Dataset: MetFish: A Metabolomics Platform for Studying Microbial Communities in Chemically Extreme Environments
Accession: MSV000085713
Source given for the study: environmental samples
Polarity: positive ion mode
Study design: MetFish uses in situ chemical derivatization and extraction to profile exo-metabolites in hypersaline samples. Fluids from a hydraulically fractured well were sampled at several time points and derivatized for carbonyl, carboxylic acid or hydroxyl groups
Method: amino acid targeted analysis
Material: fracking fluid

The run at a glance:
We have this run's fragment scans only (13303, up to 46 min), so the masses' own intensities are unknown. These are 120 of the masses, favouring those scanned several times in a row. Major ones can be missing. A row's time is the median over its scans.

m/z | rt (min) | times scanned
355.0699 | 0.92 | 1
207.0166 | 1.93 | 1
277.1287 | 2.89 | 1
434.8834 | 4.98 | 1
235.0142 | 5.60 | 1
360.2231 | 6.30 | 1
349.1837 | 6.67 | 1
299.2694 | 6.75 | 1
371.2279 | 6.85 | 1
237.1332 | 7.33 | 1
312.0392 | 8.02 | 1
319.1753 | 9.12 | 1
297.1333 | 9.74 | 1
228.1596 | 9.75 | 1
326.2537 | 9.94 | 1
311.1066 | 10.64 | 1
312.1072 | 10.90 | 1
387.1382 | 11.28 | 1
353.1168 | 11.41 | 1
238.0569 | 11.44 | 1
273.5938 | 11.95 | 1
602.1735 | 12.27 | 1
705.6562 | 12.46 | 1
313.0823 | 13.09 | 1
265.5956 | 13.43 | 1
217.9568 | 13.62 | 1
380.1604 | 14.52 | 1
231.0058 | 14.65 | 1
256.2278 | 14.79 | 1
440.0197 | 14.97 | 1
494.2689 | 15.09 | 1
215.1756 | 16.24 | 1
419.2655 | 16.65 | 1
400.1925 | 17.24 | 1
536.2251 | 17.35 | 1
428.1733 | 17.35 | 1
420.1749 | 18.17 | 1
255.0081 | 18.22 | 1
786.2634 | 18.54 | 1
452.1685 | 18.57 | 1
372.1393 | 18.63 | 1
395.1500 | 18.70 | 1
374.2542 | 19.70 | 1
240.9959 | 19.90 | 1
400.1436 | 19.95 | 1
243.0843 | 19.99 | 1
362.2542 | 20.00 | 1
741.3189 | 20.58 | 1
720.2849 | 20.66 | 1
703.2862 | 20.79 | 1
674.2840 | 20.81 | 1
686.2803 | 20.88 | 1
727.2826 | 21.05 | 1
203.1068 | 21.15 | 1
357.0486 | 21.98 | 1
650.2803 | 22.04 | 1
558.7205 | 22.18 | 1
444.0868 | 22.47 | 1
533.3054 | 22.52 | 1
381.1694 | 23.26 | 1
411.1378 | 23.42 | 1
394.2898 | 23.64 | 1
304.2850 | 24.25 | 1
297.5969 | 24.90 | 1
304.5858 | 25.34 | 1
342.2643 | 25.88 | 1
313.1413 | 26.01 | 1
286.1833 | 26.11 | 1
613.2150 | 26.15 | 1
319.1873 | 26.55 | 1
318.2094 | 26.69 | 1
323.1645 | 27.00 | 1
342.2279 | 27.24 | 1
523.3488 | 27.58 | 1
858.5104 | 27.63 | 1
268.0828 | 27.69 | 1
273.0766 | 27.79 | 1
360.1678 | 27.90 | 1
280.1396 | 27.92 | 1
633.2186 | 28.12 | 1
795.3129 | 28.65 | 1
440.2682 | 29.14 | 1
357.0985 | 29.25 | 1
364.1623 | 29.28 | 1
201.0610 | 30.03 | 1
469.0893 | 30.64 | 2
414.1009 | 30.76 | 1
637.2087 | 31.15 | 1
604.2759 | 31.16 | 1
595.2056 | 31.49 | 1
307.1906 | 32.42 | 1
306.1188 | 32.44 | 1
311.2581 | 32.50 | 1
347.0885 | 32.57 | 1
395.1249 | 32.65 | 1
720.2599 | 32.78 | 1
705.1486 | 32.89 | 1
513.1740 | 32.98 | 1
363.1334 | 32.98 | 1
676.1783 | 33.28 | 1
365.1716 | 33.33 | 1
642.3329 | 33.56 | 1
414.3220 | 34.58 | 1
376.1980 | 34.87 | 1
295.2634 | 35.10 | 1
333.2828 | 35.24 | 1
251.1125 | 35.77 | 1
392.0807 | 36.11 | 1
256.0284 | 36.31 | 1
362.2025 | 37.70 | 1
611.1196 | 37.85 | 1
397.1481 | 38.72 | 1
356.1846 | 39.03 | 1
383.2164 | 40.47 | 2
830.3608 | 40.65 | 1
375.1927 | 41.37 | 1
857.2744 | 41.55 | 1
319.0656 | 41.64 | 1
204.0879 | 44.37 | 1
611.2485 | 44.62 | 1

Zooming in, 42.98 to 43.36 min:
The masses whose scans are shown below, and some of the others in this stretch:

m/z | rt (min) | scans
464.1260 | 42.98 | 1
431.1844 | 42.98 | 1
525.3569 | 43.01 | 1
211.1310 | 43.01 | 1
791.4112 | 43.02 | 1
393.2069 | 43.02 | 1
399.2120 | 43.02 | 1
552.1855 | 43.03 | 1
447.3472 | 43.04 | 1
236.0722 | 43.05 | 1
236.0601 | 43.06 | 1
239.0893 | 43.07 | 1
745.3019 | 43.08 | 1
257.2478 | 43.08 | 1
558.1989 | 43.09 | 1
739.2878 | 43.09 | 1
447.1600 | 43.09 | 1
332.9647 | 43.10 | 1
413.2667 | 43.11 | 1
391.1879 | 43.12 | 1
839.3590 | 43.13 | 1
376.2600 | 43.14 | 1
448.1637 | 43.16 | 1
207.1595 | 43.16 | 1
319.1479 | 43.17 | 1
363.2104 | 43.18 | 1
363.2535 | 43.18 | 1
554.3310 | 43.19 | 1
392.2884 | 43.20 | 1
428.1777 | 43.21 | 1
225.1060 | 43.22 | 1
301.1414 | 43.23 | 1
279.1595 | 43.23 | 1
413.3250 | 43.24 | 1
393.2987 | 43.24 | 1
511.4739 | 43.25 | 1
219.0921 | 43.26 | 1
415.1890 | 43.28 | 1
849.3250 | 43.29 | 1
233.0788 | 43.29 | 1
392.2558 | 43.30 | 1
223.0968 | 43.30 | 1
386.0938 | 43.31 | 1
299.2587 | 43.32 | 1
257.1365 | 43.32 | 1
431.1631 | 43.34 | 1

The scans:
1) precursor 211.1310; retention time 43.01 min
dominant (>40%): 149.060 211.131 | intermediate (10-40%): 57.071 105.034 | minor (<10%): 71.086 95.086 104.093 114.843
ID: By mass alone: 71.086 C5H11+, 57.071 C4H9+.

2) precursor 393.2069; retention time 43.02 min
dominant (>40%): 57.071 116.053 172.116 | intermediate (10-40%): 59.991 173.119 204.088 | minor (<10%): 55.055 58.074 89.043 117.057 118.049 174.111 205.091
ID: C18H37N2OS3+; most likely C18H36N2OS3 as [M+H]+. No structure assigned. Estimated probability 0.89.
Candidates for C18H36N2OS3 [M+H]+, with the chance of each: 0.16 CCCCN(CCCC)C(=O)SSC(=S)N(CCCC)CCCC (in silico); 0.03 CCCCN(CCCC)C(=S)S(=O)C(=S)N(CCCC)CCCC (in silico); 0.81 not listed
Peak assignments: 55.055 C4H7+; 57.071 C4H9+; 59.991 CH2NS+; 89.043 C4H9S+; 116.053 C5H10NS+; 172.116 C9H18NS+; 204.088 C9H18NS2+

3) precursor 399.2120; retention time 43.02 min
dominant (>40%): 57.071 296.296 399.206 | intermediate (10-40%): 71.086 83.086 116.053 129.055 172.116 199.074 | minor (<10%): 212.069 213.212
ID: By mass alone: 83.086 C6H11+, 71.086 C5H11+, 57.071 C4H9+.

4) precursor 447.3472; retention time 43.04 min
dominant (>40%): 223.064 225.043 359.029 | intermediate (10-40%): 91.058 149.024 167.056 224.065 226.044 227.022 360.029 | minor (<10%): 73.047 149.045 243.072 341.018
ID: Reads as siloxane background ion. Estimated probability 0.95.

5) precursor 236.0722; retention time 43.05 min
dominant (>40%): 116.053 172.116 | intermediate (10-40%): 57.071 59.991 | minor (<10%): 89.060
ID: By mass alone: 89.060 C4H9O2+, 57.071 C4H9+.

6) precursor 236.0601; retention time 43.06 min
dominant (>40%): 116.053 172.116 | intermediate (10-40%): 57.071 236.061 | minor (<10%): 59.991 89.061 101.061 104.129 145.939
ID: By mass alone: 101.061 C5H9O2+, 89.061 C4H9O2+, 57.071 C4H9+.

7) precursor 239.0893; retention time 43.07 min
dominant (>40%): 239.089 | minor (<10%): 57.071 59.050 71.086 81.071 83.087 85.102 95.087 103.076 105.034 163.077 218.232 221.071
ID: [M+Na]+ of C10H16O5; best candidate, uncertain: Lactone G (AA-DEG), O=C1CCCCC(=O)OCCOCCO1. This ion alone may not settle the call. Estimated probability 0.51.
Peak assignments: 57.071 C4H9+; 59.050 C3H7O+; 71.086 C5H11+; 81.071 C6H9+; 83.087 C6H11+; 85.102 C6H13+; 95.087 C7H11+; 103.076 C5H11O2+; 105.034 C7H5O+; 163.077 C10H11O2+; 239.089 precursor

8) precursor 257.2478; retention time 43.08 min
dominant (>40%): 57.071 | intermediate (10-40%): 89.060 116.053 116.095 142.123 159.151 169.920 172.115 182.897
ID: C16H33O2+; most likely C16H32O2 as [M+H]+. No structure assigned.

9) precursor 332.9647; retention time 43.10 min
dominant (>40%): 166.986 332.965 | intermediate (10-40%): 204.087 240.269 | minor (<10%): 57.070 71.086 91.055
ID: Possibly a dimer of the ion at 166.986. By mass alone: 91.055 C7H7+, 71.086 C5H11+.

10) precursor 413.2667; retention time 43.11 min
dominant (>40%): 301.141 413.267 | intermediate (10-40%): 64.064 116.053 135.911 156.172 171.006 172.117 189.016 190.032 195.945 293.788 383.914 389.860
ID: Composition C24H38NaO4+; not identified further.

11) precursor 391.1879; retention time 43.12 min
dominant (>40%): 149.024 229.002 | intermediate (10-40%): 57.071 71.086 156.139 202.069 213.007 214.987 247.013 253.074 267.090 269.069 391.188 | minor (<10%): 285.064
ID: By mass alone: 71.086 C5H11+, 57.071 C4H9+.

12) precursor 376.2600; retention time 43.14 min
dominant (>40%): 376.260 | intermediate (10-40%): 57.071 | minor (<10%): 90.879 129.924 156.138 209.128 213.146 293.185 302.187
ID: [M+H]+ of C21H33N3O3, probably CC(C)(C)C(=O)Nc1cc(NC(=O)C(C)(C)C)cc(NC(=O)C(C)(C)C)c1. This scan alone may not settle the call. Estimated probability 0.72.
Candidates for C21H33N3O3 [M+H]+, with the chance of each: 0.72 CC(C)(C)C(=O)Nc1cc(NC(=O)C(C)(C)C)cc(NC(=O)C(C)(C)C)c1; 0.28 not listed
Peak assignments: 57.071 C4H9+ (piece *C(C)(C)C); 302.187 C17H24N3O2+ (loss of C4H10O); 376.260 precursor

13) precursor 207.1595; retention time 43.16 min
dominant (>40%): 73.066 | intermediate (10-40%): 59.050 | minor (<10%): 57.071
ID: C10H23O4+; most likely C10H22O4 as [M+H]+. No structure assigned. Estimated probability 0.99. Class: Organooxygen compounds.
Candidates for C10H22O4 [M+H]+, with the chance of each: 0.26 COCC(C)OCC(C)OCC(C)O; 0.04 2-[2-(2-methoxypropoxy)propoxy]propan-1-ol, COC(C)COC(C)COC(C)CO; 0.70 not listed
Peak assignments: 57.071 C4H9+; 59.050 C3H7O+; 73.066 C4H9O+

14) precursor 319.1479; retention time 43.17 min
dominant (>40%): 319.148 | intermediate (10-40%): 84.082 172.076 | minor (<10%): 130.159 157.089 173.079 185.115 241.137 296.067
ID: By mass alone: 84.082 C5H10N+. Possible markers: 84.082 (lysine or pipecolate immonium).

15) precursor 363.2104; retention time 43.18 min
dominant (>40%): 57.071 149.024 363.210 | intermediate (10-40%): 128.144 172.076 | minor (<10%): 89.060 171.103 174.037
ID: By mass alone: 128.144 C8H18N+, 57.071 C4H9+.

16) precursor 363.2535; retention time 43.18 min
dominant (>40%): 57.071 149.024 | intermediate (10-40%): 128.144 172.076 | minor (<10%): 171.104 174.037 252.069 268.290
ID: C22H35O4+; most likely C22H34O4 as [M+H]+. No structure assigned. Estimated probability 0.80. Class: Benzene and substituted derivatives.
Candidates for C22H34O4 [M+H]+, with the chance of each: 0.21 Diisoheptyl phthalate, CC(C)CCCCOC(=O)c1ccccc1C(=O)OCCCCC(C)C; 0.17 Diheptyl phthalate, CCCCCCCOC(=O)c1ccccc1C(=O)OCCCCCCC; 0.62 not listed
Peak assignments: 57.071 C4H9+; 149.024 C8H5O3+

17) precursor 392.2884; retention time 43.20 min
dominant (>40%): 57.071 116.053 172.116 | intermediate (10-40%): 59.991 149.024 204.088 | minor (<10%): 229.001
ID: By mass alone: 57.071 C4H9+.

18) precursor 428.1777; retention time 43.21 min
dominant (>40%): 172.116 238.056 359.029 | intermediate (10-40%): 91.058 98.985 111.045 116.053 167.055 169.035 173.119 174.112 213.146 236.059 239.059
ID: By mass alone: 111.045 C6H7O2+.

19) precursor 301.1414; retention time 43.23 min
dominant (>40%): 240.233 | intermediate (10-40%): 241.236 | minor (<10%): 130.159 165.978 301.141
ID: Composition C16H22NaO4+; not identified further. This ion alone may not settle the call. Some main peaks are unassigned, so the spectrum may be mixed.

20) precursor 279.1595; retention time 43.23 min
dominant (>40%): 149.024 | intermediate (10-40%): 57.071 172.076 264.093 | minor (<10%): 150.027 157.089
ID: C16H23O4+; most likely C16H22O4 as [M+H]+. No structure assigned. Estimated probability 0.95. Class: Benzene and substituted derivatives.
Candidates for C16H22O4 [M+H]+, with the chance of each: 0.47 Dibutyl phthalate, CCCCOC(=O)c1ccccc1C(=O)OCCCC; 0.09 Diisobutyl phthalate, CC(C)COC(=O)c1ccccc1C(=O)OCC(C)C; 0.04 MEHP, CCCCC(CC)COC(=O)c1ccccc1C(=O)O; 0.03 Octyl hydrogen phthalate, CCCCCCCCOC(=O)c1ccccc1C(=O)O; 0.37 not listed
Peak assignments: 57.071 C4H9+; 149.024 C8H5O3+

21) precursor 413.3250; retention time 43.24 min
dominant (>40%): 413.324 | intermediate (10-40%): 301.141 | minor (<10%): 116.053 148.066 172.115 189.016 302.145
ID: Tentative composition C22H46NaO5+. This ion alone may not settle the call.

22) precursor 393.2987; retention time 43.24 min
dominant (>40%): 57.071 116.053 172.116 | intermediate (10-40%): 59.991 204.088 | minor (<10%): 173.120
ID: Composition C22H42NaO4+; not identified further. This ion alone may not settle the call. Some main peaks are unassigned, so the spectrum may be mixed.

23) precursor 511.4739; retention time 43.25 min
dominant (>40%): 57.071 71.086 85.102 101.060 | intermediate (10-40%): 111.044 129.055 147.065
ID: Composition C32H63O4+; not identified further. Estimated probability 0.98. Class: Fatty Acyls.
Peak assignments: 57.071 C4H9+; 71.086 C5H11+; 85.102 C6H13+; 101.060 C5H9O2+; 111.044 C6H7O2+; 129.055 C6H9O3+; 147.065 C6H11O4+

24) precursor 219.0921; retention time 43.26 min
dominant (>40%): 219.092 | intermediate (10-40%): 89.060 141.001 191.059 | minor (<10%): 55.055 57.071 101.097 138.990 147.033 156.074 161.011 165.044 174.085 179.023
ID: By mass alone: 57.071 C4H9+, 55.055 C4H7+.

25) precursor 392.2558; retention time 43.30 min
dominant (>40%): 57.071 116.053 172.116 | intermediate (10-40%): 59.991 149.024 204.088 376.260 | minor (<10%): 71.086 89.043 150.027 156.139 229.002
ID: By mass alone: 71.086 C5H11+, 57.071 C4H9+.

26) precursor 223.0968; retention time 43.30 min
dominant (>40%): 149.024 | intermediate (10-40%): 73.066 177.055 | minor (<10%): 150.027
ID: [M+H]+ of C12H14O4; probably Diethyl phthalate, CCOC(=O)c1ccccc1C(=O)OCC or a near isomer. Estimated probability 0.70.
Candidates for C12H14O4 [M+H]+, with the chance of each: 0.42 Diethyl phthalate, CCOC(=O)c1ccccc1C(=O)OCC; 0.58 not listed
Peak assignments: 73.066 C4H9O+; 149.024 C8H5O3+ (loss of C4H10O); 177.055 C10H9O3+ (loss of C2H6O)

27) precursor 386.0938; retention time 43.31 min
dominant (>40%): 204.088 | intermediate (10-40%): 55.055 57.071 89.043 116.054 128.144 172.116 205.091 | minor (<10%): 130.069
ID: By mass alone: 128.144 C8H18N+, 57.071 C4H9+, 55.055 C4H7+. Tentative formulas, best first: C13H24NO8S2+, score 0.19.

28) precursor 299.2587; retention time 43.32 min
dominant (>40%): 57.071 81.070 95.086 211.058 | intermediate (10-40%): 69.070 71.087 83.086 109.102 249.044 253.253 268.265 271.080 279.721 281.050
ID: C18H35O3+; most likely C18H34O3 as [M+H]+. No structure assigned. Estimated probability 0.72.
Candidates for C18H34O3 [M+H]+, with the chance of each: 0.22 FA 18:1+1O, CCCCCCCCC1OC1CCCCCCCC(=O)O; 0.03 methyl 2-tetradecyloxirane-2-carboxylate, CCCCCCCCCCCCCCC1(C(=O)OC)CO1; 0.75 not listed
Peak assignments: 57.071 C4H9+; 69.070 C5H9+; 71.087 C5H11+; 81.070 C6H9+; 83.086 C6H11+; 95.086 C7H11+; 109.102 C8H13+; 253.253 C17H33O+ (loss of CH2O2)

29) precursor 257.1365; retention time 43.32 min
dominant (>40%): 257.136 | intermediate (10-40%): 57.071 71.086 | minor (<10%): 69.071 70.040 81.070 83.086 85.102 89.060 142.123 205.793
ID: By mass alone: 89.060 C4H9O2+, 85.102 C6H13+, 83.086 C6H11+, 81.070 C6H9+, 71.086 C5H11+, 69.071 C5H9+, 57.071 C4H9+. Possible markers: 89.060 (polyethylene glycol unit).

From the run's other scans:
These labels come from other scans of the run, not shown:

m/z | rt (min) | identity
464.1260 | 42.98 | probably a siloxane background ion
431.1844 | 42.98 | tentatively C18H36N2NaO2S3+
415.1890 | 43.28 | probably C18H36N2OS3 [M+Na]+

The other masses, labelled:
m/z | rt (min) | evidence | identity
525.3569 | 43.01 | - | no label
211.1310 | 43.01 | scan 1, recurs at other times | no label (perhaps background, or a peak's tail)
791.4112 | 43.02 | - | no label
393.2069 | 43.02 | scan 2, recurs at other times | probably C18H36N2OS3 [M+H]+ (perhaps background, or a peak's tail)
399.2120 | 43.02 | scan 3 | no label
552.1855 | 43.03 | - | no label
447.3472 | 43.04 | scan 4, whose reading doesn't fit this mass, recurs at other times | no label (perhaps background, or a peak's tail)
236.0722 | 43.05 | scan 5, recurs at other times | no label (perhaps background, or a peak's tail)
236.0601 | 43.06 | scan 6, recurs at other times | no label (perhaps background, or a peak's tail)
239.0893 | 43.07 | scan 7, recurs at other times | tentatively Lactone G (AA-DEG), C10H16O5 [M+Na]+, usually a lab contaminant (perhaps background, or a peak's tail)
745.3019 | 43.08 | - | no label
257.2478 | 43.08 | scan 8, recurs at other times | probably C16H32O2 [M+H]+ (perhaps background, or a peak's tail)
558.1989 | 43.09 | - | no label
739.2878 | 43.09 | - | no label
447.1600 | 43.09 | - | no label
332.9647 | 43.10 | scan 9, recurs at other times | no label (perhaps background, or a peak's tail)
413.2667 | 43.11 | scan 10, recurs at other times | probably C24H38NaO4+ (perhaps background, or a peak's tail)
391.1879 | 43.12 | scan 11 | no label
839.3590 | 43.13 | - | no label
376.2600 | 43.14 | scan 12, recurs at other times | likely CC(C)(C)C(=O)Nc1cc(NC(=O)C(C)(C)C)cc(NC(=O)C(C)(C)C)c1, C21H33N3O3 [M+H]+, usually a lab contaminant (perhaps background, or a peak's tail)
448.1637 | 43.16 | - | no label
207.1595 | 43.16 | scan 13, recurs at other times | probably C10H22O4 [M+H]+ (perhaps background, or a peak's tail)
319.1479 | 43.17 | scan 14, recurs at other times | no label (perhaps background, or a peak's tail)
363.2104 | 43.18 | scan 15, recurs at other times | no label (perhaps background, or a peak's tail)
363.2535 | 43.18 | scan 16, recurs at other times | probably C22H34O4 [M+H]+ (perhaps background, or a peak's tail)
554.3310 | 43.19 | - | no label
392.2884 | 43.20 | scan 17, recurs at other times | no label (perhaps background, or a peak's tail)
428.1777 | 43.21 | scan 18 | no label
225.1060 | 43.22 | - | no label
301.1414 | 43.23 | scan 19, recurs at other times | probably C16H22NaO4+ (the spectrum may be mixed) (perhaps background, or a peak's tail)
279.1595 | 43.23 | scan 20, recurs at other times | probably C16H22O4 [M+H]+ (perhaps background, or a peak's tail)
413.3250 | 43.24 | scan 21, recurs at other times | tentatively C22H46NaO5+ (perhaps background, or a peak's tail)
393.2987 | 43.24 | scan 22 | probably C22H42NaO4+ (the spectrum may be mixed)
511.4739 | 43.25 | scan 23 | C32H63O4+
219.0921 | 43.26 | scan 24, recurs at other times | no label (perhaps background, or a peak's tail)
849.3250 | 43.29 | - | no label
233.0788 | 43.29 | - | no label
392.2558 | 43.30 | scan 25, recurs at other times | no label (perhaps background, or a peak's tail)
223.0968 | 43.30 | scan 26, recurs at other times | likely Diethyl phthalate or an isomer, C12H14O4 [M+H]+, usually a lab contaminant (perhaps background, or a peak's tail)
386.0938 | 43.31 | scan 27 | no label
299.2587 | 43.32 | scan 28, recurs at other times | probably C18H34O3 [M+H]+ (perhaps background, or a peak's tail)
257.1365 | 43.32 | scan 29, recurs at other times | no label (perhaps background, or a peak's tail)
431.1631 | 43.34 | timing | probably [M+K]+ of the molecule that gives 415.1890 (C18H36N2OS3)

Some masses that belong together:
- At 43.28 min, 2 masses probably come from one molecule, C18H36N2OS3: 415.1890 [M+Na]+ and 431.1631 [M+K]+.